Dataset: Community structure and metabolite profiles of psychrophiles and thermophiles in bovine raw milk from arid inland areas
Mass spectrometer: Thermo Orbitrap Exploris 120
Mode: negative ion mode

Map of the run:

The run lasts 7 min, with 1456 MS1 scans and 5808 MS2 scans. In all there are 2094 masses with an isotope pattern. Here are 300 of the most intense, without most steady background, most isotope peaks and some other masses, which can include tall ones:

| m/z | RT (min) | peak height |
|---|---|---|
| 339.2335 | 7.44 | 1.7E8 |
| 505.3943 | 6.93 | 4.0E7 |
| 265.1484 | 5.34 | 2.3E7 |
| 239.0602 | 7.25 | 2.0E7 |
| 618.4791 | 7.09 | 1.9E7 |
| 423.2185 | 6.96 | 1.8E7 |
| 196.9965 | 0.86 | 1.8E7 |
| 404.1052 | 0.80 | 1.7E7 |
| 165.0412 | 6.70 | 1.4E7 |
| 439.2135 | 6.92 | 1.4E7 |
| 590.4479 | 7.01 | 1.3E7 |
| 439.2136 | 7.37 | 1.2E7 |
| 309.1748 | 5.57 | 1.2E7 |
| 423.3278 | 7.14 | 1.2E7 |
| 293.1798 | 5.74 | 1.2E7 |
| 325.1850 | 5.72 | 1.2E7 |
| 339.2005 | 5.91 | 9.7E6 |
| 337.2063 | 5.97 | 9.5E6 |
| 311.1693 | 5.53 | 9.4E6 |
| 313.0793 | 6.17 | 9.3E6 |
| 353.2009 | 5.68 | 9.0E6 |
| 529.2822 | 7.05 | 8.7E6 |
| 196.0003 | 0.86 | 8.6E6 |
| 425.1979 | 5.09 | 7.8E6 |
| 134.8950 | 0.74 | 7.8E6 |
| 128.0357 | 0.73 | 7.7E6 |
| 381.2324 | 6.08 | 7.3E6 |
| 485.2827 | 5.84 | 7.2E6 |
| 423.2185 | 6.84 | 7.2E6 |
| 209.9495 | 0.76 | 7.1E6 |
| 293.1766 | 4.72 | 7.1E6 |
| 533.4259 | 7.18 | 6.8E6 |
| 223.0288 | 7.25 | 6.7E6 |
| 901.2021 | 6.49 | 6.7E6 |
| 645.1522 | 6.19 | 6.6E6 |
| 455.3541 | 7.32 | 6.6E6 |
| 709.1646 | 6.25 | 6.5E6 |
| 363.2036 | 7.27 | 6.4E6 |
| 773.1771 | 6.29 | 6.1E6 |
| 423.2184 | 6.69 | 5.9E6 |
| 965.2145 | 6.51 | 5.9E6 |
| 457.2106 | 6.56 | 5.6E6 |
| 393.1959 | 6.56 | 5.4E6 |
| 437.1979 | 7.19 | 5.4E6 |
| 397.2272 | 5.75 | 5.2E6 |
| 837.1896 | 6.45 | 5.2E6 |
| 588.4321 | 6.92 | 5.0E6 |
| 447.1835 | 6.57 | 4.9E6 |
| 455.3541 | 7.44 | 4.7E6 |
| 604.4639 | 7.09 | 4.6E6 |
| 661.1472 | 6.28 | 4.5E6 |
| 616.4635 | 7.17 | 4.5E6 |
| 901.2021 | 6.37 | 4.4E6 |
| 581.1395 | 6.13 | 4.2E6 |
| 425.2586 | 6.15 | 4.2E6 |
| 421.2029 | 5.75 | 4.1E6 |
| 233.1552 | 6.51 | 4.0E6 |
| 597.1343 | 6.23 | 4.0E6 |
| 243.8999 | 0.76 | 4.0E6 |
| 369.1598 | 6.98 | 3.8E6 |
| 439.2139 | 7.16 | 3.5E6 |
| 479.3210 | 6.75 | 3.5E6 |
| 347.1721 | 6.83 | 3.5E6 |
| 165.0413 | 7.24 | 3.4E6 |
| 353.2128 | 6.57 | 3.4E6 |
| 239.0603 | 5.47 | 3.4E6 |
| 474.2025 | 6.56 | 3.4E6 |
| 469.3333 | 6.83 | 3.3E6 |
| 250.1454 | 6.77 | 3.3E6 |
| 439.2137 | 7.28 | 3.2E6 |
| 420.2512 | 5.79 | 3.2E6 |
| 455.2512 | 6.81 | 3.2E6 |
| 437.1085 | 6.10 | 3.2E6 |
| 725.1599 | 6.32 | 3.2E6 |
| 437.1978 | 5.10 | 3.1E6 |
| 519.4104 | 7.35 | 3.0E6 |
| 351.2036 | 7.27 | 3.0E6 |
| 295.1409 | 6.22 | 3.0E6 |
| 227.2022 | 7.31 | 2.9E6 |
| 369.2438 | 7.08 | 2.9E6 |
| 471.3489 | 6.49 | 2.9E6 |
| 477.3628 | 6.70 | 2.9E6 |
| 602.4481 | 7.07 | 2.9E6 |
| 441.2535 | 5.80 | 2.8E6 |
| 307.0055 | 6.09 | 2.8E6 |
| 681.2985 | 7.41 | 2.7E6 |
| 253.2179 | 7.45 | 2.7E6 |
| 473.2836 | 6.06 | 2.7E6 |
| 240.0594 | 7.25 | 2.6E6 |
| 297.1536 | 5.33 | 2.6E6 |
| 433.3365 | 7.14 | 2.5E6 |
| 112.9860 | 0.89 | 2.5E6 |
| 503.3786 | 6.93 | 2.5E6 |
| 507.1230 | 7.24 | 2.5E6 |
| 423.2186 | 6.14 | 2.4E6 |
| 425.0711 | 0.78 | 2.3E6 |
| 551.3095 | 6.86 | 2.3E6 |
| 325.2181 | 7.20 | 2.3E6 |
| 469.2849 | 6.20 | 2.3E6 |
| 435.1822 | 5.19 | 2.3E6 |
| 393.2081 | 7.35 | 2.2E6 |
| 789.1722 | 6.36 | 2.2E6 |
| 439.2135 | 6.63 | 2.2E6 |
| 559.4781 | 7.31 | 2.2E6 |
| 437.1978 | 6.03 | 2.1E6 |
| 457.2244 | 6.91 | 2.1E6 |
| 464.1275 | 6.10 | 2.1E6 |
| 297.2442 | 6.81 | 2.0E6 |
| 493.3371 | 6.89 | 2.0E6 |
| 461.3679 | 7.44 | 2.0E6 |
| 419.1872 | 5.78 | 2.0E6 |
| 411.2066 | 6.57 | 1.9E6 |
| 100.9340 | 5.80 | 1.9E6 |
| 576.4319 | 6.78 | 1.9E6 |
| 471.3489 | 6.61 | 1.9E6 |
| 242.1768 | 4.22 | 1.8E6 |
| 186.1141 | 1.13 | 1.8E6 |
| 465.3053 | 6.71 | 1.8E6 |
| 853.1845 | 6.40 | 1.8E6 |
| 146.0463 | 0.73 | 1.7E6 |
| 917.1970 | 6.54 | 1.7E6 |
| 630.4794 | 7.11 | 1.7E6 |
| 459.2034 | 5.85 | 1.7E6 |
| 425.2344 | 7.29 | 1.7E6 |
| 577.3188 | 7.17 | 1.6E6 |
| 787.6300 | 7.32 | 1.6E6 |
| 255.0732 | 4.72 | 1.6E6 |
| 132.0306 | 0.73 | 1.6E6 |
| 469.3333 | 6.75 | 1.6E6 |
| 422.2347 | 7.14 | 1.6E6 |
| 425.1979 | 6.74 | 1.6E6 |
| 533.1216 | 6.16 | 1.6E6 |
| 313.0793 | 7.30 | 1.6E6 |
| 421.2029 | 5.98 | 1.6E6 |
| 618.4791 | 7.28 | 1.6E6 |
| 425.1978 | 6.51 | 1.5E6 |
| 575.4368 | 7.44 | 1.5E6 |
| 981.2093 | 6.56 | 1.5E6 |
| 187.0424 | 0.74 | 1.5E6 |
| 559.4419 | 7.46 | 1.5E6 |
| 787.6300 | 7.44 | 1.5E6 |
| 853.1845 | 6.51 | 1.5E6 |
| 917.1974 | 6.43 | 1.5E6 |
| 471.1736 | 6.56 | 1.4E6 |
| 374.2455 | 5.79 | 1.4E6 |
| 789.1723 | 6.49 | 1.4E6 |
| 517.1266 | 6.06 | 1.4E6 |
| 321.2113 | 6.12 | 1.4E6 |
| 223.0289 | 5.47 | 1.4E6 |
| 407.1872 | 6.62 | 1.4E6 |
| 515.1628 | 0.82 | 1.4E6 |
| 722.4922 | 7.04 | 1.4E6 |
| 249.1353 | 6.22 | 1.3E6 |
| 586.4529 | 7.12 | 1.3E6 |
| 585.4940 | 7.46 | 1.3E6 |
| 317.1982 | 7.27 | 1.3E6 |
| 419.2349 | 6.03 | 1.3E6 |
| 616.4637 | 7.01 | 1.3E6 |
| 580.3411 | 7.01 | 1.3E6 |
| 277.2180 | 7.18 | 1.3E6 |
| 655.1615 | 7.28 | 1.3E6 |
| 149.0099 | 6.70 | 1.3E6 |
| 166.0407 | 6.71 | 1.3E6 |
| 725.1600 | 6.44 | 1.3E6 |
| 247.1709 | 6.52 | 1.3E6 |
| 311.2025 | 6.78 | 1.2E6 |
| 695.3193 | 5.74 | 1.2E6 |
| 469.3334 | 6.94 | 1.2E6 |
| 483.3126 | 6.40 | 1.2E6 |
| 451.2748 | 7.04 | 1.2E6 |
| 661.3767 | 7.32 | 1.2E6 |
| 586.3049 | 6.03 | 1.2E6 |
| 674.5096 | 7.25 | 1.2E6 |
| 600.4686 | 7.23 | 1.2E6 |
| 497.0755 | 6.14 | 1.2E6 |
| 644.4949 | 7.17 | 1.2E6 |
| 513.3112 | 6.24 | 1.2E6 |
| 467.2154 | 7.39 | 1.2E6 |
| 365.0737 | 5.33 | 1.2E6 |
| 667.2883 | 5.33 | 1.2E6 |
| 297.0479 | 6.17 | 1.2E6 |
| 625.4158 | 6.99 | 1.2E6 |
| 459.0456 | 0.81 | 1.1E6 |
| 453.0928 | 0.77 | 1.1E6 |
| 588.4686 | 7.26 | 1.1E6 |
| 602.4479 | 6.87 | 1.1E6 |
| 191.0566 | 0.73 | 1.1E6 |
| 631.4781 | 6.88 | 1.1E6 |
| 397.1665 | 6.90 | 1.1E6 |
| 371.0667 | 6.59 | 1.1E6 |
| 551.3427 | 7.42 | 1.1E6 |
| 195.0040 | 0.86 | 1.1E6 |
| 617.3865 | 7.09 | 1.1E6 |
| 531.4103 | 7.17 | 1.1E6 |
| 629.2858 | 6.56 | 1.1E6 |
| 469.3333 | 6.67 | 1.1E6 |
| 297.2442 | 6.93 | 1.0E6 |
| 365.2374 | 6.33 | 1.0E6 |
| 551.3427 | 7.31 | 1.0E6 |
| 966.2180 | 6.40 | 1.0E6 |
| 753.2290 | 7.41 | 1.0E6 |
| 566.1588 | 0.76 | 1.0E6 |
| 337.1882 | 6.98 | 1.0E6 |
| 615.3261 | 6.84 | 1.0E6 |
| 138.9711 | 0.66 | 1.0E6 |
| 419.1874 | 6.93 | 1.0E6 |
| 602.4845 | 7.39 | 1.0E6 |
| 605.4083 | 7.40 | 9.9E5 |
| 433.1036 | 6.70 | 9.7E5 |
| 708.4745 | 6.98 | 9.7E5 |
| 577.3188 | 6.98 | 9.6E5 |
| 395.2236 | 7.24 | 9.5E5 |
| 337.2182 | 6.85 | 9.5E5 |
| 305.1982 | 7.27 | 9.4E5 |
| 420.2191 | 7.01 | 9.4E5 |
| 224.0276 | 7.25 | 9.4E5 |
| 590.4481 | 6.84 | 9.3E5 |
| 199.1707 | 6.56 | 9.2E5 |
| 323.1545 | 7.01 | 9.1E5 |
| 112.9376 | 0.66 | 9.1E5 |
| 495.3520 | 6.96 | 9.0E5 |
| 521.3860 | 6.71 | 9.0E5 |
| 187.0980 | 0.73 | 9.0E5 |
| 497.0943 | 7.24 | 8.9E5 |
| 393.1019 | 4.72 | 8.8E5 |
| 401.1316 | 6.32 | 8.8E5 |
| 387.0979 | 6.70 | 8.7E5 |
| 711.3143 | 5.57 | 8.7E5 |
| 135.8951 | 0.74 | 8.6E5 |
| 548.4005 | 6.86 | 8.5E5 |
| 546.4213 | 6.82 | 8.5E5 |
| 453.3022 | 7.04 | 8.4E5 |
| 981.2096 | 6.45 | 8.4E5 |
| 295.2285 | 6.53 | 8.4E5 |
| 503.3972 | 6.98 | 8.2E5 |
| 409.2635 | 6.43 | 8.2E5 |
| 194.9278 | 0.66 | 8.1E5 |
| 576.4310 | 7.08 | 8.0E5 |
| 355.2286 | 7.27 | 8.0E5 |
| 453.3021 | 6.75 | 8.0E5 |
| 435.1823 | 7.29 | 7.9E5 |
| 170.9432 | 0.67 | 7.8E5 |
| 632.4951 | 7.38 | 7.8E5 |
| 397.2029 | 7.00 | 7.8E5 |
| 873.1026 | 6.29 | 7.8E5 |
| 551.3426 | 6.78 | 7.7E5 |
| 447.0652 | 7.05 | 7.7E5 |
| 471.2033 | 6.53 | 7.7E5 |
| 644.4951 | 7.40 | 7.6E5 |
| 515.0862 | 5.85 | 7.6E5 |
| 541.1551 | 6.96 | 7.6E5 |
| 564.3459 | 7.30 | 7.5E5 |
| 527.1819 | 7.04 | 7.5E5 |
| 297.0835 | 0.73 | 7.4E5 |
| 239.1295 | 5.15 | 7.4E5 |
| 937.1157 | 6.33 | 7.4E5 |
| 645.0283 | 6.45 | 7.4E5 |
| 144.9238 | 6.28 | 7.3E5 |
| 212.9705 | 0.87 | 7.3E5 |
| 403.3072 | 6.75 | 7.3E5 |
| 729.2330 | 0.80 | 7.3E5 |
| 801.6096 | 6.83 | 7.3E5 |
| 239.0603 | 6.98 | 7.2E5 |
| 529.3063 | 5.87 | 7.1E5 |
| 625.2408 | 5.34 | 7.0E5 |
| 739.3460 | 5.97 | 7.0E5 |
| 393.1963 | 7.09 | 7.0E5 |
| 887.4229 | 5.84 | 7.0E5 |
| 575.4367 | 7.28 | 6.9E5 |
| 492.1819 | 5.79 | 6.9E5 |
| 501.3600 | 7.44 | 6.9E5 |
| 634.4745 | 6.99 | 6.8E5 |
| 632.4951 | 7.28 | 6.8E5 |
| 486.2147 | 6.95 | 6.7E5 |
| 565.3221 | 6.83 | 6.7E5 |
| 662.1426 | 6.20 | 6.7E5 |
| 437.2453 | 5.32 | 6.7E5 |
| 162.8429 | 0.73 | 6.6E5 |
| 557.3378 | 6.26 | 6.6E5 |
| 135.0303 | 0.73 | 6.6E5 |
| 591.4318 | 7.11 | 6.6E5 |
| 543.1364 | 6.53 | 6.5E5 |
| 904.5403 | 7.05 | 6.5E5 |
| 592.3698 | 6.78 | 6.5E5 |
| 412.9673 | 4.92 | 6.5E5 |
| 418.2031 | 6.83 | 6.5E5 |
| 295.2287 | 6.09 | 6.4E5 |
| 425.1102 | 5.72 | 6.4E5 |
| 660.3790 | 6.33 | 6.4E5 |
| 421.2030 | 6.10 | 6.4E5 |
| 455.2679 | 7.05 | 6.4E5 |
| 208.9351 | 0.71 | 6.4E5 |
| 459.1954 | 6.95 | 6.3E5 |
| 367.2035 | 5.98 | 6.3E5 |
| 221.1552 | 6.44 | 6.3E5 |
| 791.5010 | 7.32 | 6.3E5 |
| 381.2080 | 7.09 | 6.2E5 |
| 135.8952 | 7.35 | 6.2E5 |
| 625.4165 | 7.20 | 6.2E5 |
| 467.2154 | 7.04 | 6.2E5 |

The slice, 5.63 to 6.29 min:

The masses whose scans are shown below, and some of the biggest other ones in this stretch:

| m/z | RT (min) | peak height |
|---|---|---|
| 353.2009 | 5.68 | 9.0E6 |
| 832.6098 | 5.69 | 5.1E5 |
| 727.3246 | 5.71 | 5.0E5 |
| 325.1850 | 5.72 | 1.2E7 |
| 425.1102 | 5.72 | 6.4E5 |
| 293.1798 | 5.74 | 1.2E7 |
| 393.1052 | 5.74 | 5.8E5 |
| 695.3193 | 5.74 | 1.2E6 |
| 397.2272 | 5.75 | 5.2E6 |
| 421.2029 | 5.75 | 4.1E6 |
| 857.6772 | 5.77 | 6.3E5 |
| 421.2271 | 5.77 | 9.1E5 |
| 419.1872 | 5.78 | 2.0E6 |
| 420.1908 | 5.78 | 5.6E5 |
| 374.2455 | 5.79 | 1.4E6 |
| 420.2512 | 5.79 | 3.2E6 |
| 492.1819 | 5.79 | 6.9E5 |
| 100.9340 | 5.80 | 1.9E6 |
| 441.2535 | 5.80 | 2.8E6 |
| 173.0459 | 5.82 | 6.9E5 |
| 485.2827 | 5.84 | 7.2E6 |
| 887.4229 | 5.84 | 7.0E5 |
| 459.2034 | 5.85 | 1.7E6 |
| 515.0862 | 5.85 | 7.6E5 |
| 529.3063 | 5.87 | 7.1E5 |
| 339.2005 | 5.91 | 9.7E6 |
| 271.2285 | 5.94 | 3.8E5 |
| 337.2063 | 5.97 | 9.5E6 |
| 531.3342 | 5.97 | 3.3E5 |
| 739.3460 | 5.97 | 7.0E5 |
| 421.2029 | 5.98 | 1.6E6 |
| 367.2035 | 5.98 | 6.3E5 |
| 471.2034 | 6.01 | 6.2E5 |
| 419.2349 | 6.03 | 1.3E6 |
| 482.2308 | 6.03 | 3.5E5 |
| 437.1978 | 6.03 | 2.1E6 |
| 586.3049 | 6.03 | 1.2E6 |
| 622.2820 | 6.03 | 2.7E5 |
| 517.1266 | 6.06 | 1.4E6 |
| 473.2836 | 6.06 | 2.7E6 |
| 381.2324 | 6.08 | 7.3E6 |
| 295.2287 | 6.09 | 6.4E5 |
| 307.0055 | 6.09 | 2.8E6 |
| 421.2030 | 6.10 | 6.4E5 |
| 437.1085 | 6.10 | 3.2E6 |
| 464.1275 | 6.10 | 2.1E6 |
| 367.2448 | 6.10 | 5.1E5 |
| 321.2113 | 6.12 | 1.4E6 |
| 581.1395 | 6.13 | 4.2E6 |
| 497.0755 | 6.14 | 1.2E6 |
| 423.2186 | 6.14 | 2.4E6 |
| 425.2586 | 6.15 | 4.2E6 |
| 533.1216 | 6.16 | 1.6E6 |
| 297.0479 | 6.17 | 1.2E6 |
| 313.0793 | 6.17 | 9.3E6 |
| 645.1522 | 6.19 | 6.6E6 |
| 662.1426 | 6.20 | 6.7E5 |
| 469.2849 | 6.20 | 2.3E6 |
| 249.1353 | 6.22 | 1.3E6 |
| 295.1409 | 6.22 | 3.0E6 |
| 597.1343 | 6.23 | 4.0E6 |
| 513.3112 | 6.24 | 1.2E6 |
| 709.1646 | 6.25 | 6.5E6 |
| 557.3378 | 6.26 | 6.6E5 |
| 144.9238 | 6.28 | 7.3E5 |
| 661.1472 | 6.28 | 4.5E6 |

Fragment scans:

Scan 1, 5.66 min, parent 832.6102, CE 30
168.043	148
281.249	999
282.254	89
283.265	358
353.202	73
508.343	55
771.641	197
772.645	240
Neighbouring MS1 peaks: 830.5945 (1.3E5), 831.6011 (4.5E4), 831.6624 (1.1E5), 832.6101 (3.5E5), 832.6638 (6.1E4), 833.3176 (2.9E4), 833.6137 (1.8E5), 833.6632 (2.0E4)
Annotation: [M+HCOO]- of PC 36:1, C44H86NO8P.
Fragment ions:
508.343: C25H51NO7P-
283.265: C18H35O2-
281.249: C18H33O2-
168.043: C4H11NO4P-

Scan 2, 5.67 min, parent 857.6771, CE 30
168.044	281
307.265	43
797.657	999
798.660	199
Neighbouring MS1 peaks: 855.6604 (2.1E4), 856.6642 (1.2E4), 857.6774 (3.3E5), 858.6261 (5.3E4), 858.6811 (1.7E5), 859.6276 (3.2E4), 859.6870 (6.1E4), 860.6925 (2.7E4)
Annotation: Fragments are those of a sphingomyelin. Mass fits SM 42:2;O2, C47H93N2O6P, as [M+HCOO]-. Sum composition; the individual chains are not resolved.
Fragment ions:
797.657: C46H90N2O6P-
307.265: C20H35O2-
168.044: C4H11NO4P-

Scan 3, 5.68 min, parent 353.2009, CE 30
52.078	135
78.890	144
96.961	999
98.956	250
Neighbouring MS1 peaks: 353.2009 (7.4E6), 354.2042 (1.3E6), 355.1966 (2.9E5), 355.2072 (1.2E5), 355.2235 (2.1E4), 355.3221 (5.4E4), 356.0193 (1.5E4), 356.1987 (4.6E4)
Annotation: Ion formula C16H33O6S-; adduct and structure open. Likely class: Organic sulfuric acids and derivatives.
Fragment ions:
96.961: HO4S-
Candidates for C14H30O4S [M+CH3COO]-, with the chance of each:
sodium-tetradecyl-sulfate, CCCCC(CC)CCC(CC(C)C)OS(=O)(=O)O: 0.14
other: 0.86

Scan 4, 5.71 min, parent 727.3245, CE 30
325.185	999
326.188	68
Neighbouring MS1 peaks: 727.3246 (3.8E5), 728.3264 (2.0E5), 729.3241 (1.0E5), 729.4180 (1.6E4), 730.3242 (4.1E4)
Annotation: Tentative formulas, best first: C32H57O14P2-, score 0.52. The first would be C32H58O14P2 as [M-H]-.

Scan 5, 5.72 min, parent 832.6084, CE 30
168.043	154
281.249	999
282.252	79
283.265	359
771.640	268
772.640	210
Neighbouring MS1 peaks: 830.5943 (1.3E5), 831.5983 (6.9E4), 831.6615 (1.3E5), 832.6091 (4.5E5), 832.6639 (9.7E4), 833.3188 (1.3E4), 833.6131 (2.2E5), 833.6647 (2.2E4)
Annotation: [M+HCOO]- of PC 36:1, C44H86NO8P.
Fragment ions:
283.265: C18H35O2-
281.249: C18H33O2-
168.043: C4H11NO4P-

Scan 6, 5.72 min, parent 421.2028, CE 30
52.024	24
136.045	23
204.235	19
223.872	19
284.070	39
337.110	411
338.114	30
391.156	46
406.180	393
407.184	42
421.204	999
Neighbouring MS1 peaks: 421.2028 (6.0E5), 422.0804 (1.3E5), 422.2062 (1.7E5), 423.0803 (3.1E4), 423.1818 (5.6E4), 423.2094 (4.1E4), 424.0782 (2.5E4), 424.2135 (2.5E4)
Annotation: Ion C26H29O5-, likely [M-H]- of C26H30O5; structure open.
Fragment ions:
421.204: precursor
406.180: C25H26O5-•
391.156: C24H23O5-
337.110: C20H17O5-
Candidates for C26H30O5 [M-H]-, with the chance of each:
Lespeflorin G2, COc1c(O)cc2c(c1CC=C(C)C)OC1c3cc(CC=C(C)C)c(O)cc3OCC21: 0.11
other: 0.89

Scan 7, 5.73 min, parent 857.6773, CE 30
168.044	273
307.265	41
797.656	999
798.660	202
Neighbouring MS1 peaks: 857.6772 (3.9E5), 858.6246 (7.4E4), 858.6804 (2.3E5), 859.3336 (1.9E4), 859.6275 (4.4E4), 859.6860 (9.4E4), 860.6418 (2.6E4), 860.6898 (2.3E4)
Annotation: [M+HCOO]- of SM 42:2;O2, C47H93N2O6P (rule-based lipid annotation).
Fragment ions:
797.656: C46H90N2O6P-
307.265: C20H35O2-
168.044: C4H11NO4P-

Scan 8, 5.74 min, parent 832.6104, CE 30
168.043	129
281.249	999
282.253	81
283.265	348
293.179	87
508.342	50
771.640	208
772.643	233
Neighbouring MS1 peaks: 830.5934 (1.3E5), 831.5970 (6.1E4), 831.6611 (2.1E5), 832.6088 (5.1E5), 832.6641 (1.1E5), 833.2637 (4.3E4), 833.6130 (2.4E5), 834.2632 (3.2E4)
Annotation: [M+HCOO]- of PC 36:1, C44H86NO8P.
Fragment ions:
508.342: C25H51NO7P-
283.265: C18H35O2-
281.249: C18H33O2-
168.043: C4H11NO4P-

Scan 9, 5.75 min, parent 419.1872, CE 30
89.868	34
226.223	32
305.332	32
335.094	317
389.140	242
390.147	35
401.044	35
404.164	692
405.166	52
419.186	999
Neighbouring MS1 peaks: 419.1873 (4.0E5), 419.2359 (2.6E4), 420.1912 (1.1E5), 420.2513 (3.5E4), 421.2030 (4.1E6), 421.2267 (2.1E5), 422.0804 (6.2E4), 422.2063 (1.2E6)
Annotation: Ion C26H27O5-, likely [M-H]- of C26H28O5; structure open.
Fragment ions:
419.186: precursor
404.164: C25H24O5-•
389.140: C24H21O5-
335.094: C20H15O5-
Candidates for C26H28O5 [M-H]-, with the chance of each:
Glycyrrhizol, COc1c(CC=C(C)C)c(O)cc2c1-c1oc3cc(O)c(CC=C(C)C)cc3c1CO2: 0.43
Prenylterphenyllin I, COc1cc(-c2c(OC)cc(-c3ccccc3)c(OC)c2O)cc(CC=C(C)C)c1O: 0.04
other: 0.53

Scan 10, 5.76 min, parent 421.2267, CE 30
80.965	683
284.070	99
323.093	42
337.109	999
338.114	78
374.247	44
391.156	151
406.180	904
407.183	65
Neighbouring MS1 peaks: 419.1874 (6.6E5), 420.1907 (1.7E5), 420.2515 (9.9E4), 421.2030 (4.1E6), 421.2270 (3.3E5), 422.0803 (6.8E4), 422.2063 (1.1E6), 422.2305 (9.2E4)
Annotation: Tentative composition C20H37O7S-. The spectrum may be mixed.

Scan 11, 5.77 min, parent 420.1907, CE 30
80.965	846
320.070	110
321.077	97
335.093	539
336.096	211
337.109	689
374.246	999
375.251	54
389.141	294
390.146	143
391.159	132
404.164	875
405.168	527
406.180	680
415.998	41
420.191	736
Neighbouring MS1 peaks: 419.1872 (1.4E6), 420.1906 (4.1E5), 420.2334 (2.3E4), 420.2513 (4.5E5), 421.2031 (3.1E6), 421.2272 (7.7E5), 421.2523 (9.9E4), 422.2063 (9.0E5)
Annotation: Ion C26H27O5-, likely [M-H]- of C26H28O5; structure open. The selected precursor is its M+1 isotope peak. The spectrum may be mixed.

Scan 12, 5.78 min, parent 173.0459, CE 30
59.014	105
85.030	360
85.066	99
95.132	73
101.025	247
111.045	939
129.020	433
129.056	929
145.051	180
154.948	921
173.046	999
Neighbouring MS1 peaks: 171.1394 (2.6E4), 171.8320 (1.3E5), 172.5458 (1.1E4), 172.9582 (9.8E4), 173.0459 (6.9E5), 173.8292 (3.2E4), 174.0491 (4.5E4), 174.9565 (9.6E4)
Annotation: Ion C7H9O5-, likely [M-H]- of C7H10O5; structure open.
Fragment ions:
173.046: precursor
145.051: C6H9O4-
129.056: C6H9O3-
129.020: C5H5O4-
111.045: C6H7O2-
101.025: C4H5O3-
85.066: C5H9O-
85.030: C4H5O2-
59.014: C2H3O2-
Candidates for C7H10O5 [M-H]-, with the chance of each:
2-Oxoheptanedioic acid, O=C(O)CCCCC(=O)C(=O)O: 0.30
C=C(C(=O)O)C(O)CCC(=O)O (in silico): 0.05
2-(2-oxoethyl)pentanedioic acid, O=CCC(CCC(=O)O)C(=O)O: 0.04
O=C(O)CCC1OC(=O)CC1O (in silico): 0.03
other: 0.58

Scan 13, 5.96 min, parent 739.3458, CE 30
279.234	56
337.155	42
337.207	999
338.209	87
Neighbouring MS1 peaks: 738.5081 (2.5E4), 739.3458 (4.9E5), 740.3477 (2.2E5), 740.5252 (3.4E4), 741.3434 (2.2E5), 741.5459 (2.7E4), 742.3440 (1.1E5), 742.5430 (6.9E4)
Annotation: Tentative formulas, best first: C34H60ClN2O9S2-, score 0.12.

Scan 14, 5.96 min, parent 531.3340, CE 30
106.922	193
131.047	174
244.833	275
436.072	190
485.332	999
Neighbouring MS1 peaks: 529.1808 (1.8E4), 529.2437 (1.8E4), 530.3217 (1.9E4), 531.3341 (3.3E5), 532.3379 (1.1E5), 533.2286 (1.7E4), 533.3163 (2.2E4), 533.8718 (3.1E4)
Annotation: Tentative composition C31H47O7-.

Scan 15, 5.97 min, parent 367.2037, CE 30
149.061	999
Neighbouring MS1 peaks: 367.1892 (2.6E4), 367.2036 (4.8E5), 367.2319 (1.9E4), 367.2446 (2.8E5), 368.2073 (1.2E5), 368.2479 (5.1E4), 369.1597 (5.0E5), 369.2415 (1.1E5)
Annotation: Best structure, with high confidence: Methoxyfenozide, COc1cccc(C(=O)NN(C(=O)c2cc(C)cc(C)c2)C(C)(C)C)c1C (C22H28N2O3, [M-H]-). Likely class: Benzene and substituted derivatives.
Fragment ions:
149.061: C9H9O2- from *C(=O)c1cccc(OC)c1C
Candidates for C22H28N2O3 [M-H]-, with the chance of each:
Methoxyfenozide, COc1cccc(C(=O)NN(C(=O)c2cc(C)cc(C)c2)C(C)(C)C)c1C: 0.91
other: 0.09

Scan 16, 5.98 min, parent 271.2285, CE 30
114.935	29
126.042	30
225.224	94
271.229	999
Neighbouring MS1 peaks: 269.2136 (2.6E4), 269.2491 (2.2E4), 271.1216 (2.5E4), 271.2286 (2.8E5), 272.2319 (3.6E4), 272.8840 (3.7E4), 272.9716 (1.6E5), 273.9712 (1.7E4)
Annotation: Ion formula C16H31O3-; adduct and structure open. Likely class: Fatty Acyls.
Fragment ions:
271.229: precursor
225.224: C15H29O-

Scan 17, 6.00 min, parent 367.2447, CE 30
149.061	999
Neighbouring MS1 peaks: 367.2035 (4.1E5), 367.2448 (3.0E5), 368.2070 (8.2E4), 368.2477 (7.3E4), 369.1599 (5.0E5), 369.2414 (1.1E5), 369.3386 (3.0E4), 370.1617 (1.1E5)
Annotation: Tentative formulas, best first: C16H35N2O7-, score 0.08. The spectrum may be mixed.

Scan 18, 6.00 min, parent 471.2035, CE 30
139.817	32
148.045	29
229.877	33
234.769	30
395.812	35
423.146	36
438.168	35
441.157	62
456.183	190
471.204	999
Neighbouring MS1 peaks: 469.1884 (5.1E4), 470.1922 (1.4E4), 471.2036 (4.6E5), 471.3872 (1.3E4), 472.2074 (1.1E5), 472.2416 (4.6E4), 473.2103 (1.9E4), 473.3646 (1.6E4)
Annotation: Tentative composition C26H31O8-.

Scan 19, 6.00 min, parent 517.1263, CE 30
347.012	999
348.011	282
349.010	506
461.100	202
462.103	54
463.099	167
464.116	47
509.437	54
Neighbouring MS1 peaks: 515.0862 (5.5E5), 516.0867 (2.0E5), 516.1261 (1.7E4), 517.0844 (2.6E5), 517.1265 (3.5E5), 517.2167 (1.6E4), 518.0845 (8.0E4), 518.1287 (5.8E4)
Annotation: Not annotated.

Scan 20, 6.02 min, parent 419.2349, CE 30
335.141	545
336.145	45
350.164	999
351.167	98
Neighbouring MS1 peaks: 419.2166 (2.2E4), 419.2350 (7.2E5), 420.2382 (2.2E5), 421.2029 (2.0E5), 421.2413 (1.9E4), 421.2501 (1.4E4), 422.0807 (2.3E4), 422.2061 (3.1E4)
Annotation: Tentative composition C26H31N2O3-.
Fragment ions:
350.164: C21H22N2O3-•
335.141: C20H19N2O3-

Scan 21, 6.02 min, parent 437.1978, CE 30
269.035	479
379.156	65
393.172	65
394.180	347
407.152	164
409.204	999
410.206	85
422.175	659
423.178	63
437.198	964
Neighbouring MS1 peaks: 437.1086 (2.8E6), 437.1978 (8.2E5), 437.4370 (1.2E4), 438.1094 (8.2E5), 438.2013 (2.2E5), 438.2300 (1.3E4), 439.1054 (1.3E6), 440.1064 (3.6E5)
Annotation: Tentative composition C26H29O6-. The spectrum may be mixed.
Fragment ions:
437.198: precursor
422.175: C25H26O6-•
409.204: C25H29O5-
407.152: C24H23O6-
394.180: C24H26O5-•
393.172: C24H25O5-
379.156: C23H23O5-

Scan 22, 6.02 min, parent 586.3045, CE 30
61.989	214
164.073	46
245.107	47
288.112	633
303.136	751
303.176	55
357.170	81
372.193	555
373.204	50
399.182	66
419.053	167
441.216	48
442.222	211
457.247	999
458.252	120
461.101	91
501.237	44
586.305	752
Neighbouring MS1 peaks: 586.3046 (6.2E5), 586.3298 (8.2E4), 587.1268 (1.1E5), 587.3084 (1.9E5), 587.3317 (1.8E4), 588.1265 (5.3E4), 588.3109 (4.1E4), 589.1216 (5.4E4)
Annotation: Ion formula C33H40N5O5-; adduct and structure open. Likely class: Carboxylic acids and derivatives.
Fragment ions:
586.305: precursor
457.247: C24H33N4O5-
442.222: C23H30N4O5-•
441.216: C23H29N4O5-
399.182: C24H23N4O2-
372.193: C20H26N3O4-
303.176: C22H23O-
303.136: C16H19N2O4-
164.073: C9H10NO2-

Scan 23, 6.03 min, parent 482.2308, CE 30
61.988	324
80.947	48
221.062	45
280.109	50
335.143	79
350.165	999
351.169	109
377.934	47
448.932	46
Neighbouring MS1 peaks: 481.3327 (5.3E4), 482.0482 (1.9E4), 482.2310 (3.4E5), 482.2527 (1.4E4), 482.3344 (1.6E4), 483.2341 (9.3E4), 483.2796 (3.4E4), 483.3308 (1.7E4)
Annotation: Tentative formulas, best first: C26H32N3O6-, score 0.73. Under C26H32N3O6-: assigned product ions: 280.109 C16H14N3O2-, 221.062 C15H9O2-.

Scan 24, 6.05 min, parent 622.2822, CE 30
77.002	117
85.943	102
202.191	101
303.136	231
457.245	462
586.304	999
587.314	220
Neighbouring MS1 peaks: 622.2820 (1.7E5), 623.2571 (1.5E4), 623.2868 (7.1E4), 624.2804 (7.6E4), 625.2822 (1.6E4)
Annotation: Ion C33H41ClN5O5-, likely [M+Cl]- of C33H41N5O5; structure open. Likely class: Carboxylic acids and derivatives. This ion alone may not settle the call.
Fragment ions:
587.314: C33H41N5O5-•
586.304: C33H40N5O5-
457.245: C24H33N4O5-

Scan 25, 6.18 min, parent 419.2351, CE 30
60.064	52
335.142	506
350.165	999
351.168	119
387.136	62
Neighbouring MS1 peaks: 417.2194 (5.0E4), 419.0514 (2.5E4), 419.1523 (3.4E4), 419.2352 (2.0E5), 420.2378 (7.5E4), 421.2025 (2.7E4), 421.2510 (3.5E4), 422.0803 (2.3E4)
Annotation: Tentative composition C26H31N2O3-.
Fragment ions:
350.165: C21H22N2O3-•
335.142: C20H19N2O3-

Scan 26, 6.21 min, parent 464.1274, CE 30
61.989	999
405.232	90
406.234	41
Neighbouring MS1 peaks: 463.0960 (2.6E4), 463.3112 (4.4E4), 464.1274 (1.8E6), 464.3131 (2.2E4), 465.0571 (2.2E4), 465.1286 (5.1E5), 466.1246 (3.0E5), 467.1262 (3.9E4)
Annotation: Tentative formulas, best first: C25H23NO6P-, score 0.25; C14H26NO16-, score 0.16.

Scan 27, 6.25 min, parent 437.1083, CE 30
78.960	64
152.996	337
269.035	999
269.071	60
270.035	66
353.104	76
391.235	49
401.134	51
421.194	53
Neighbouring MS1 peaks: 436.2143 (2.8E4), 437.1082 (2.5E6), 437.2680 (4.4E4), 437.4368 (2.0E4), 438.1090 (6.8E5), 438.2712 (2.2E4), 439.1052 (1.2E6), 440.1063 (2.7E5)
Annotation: Tentative formulas, best first: C14H22N4O10P-, score 0.22.

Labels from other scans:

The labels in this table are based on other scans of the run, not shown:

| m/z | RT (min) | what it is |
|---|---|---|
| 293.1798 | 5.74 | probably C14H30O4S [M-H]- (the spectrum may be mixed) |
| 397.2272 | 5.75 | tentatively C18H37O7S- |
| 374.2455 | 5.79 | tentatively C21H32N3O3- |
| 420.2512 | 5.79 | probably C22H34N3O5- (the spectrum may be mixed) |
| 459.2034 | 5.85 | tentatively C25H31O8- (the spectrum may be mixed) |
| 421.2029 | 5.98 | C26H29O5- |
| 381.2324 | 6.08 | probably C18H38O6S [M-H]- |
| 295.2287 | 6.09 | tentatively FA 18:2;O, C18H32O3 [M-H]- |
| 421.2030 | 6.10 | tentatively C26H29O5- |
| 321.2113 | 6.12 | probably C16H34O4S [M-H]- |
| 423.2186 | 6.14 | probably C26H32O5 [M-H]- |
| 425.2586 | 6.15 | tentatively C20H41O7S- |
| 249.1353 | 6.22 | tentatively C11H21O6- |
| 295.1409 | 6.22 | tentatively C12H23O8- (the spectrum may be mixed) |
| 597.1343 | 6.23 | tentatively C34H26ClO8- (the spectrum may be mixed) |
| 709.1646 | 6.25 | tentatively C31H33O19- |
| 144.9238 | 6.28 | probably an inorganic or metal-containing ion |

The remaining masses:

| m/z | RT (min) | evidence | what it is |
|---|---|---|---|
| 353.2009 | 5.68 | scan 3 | C16H33O6S- |
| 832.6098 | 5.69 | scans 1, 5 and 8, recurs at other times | PC 36:1, C44H86NO8P [M+HCOO]- (perhaps background, or a peak's tail) |
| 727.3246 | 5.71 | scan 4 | unassigned |
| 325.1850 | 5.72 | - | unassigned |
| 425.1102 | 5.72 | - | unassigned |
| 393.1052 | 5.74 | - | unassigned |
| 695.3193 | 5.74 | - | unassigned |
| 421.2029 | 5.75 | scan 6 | probably C26H30O5 [M-H]- |
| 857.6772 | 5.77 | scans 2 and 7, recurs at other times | SM 42:2;O2, C47H93N2O6P [M+HCOO]- (perhaps background, or a peak's tail) |
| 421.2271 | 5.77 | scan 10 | tentatively C20H37O7S- (the spectrum may be mixed) |
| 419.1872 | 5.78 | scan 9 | probably C26H28O5 [M-H]- |
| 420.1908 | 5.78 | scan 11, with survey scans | probably an isotope peak of 419.1872 |
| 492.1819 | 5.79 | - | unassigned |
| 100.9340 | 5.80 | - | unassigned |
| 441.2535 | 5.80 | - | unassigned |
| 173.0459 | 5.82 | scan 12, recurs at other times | probably C7H10O5 [M-H]- (perhaps background, or a peak's tail) |
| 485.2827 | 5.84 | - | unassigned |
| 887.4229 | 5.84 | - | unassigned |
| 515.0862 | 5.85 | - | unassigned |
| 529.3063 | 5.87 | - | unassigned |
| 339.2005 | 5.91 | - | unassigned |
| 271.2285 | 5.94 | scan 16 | C16H31O3- |
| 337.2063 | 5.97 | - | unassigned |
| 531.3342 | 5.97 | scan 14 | tentatively C31H47O7- |
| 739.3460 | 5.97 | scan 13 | unassigned |
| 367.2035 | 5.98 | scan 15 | Methoxyfenozide, C22H28N2O3 [M-H]- |
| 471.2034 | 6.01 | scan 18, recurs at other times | tentatively C26H31O8- (perhaps background, or a peak's tail) |
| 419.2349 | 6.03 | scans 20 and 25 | tentatively C26H31N2O3- |
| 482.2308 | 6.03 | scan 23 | unassigned |
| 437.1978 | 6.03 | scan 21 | tentatively C26H29O6- (the spectrum may be mixed) |
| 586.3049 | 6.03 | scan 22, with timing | probably [M-H]- of the molecule that gives 622.2820 (C33H41N5O5) |
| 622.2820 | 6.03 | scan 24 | probably C33H41N5O5 [M+Cl]- |
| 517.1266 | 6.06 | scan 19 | unassigned |
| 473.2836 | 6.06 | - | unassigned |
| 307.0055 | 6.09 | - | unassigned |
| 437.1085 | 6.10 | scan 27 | unassigned |
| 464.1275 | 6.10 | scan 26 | unassigned |
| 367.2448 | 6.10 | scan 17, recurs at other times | unassigned (perhaps background, or a peak's tail) |
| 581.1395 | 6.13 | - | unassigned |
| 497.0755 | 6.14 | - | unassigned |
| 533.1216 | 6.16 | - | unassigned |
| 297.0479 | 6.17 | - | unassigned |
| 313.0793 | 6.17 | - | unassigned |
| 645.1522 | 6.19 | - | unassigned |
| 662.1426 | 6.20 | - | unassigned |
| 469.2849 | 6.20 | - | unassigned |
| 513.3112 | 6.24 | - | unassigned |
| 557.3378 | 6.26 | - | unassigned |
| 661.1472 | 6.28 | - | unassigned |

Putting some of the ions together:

- At 6.03 min, 2 masses probably come from one molecule, C33H41N5O5: 622.2820 [M+Cl]- and 586.3049 [M-H]-.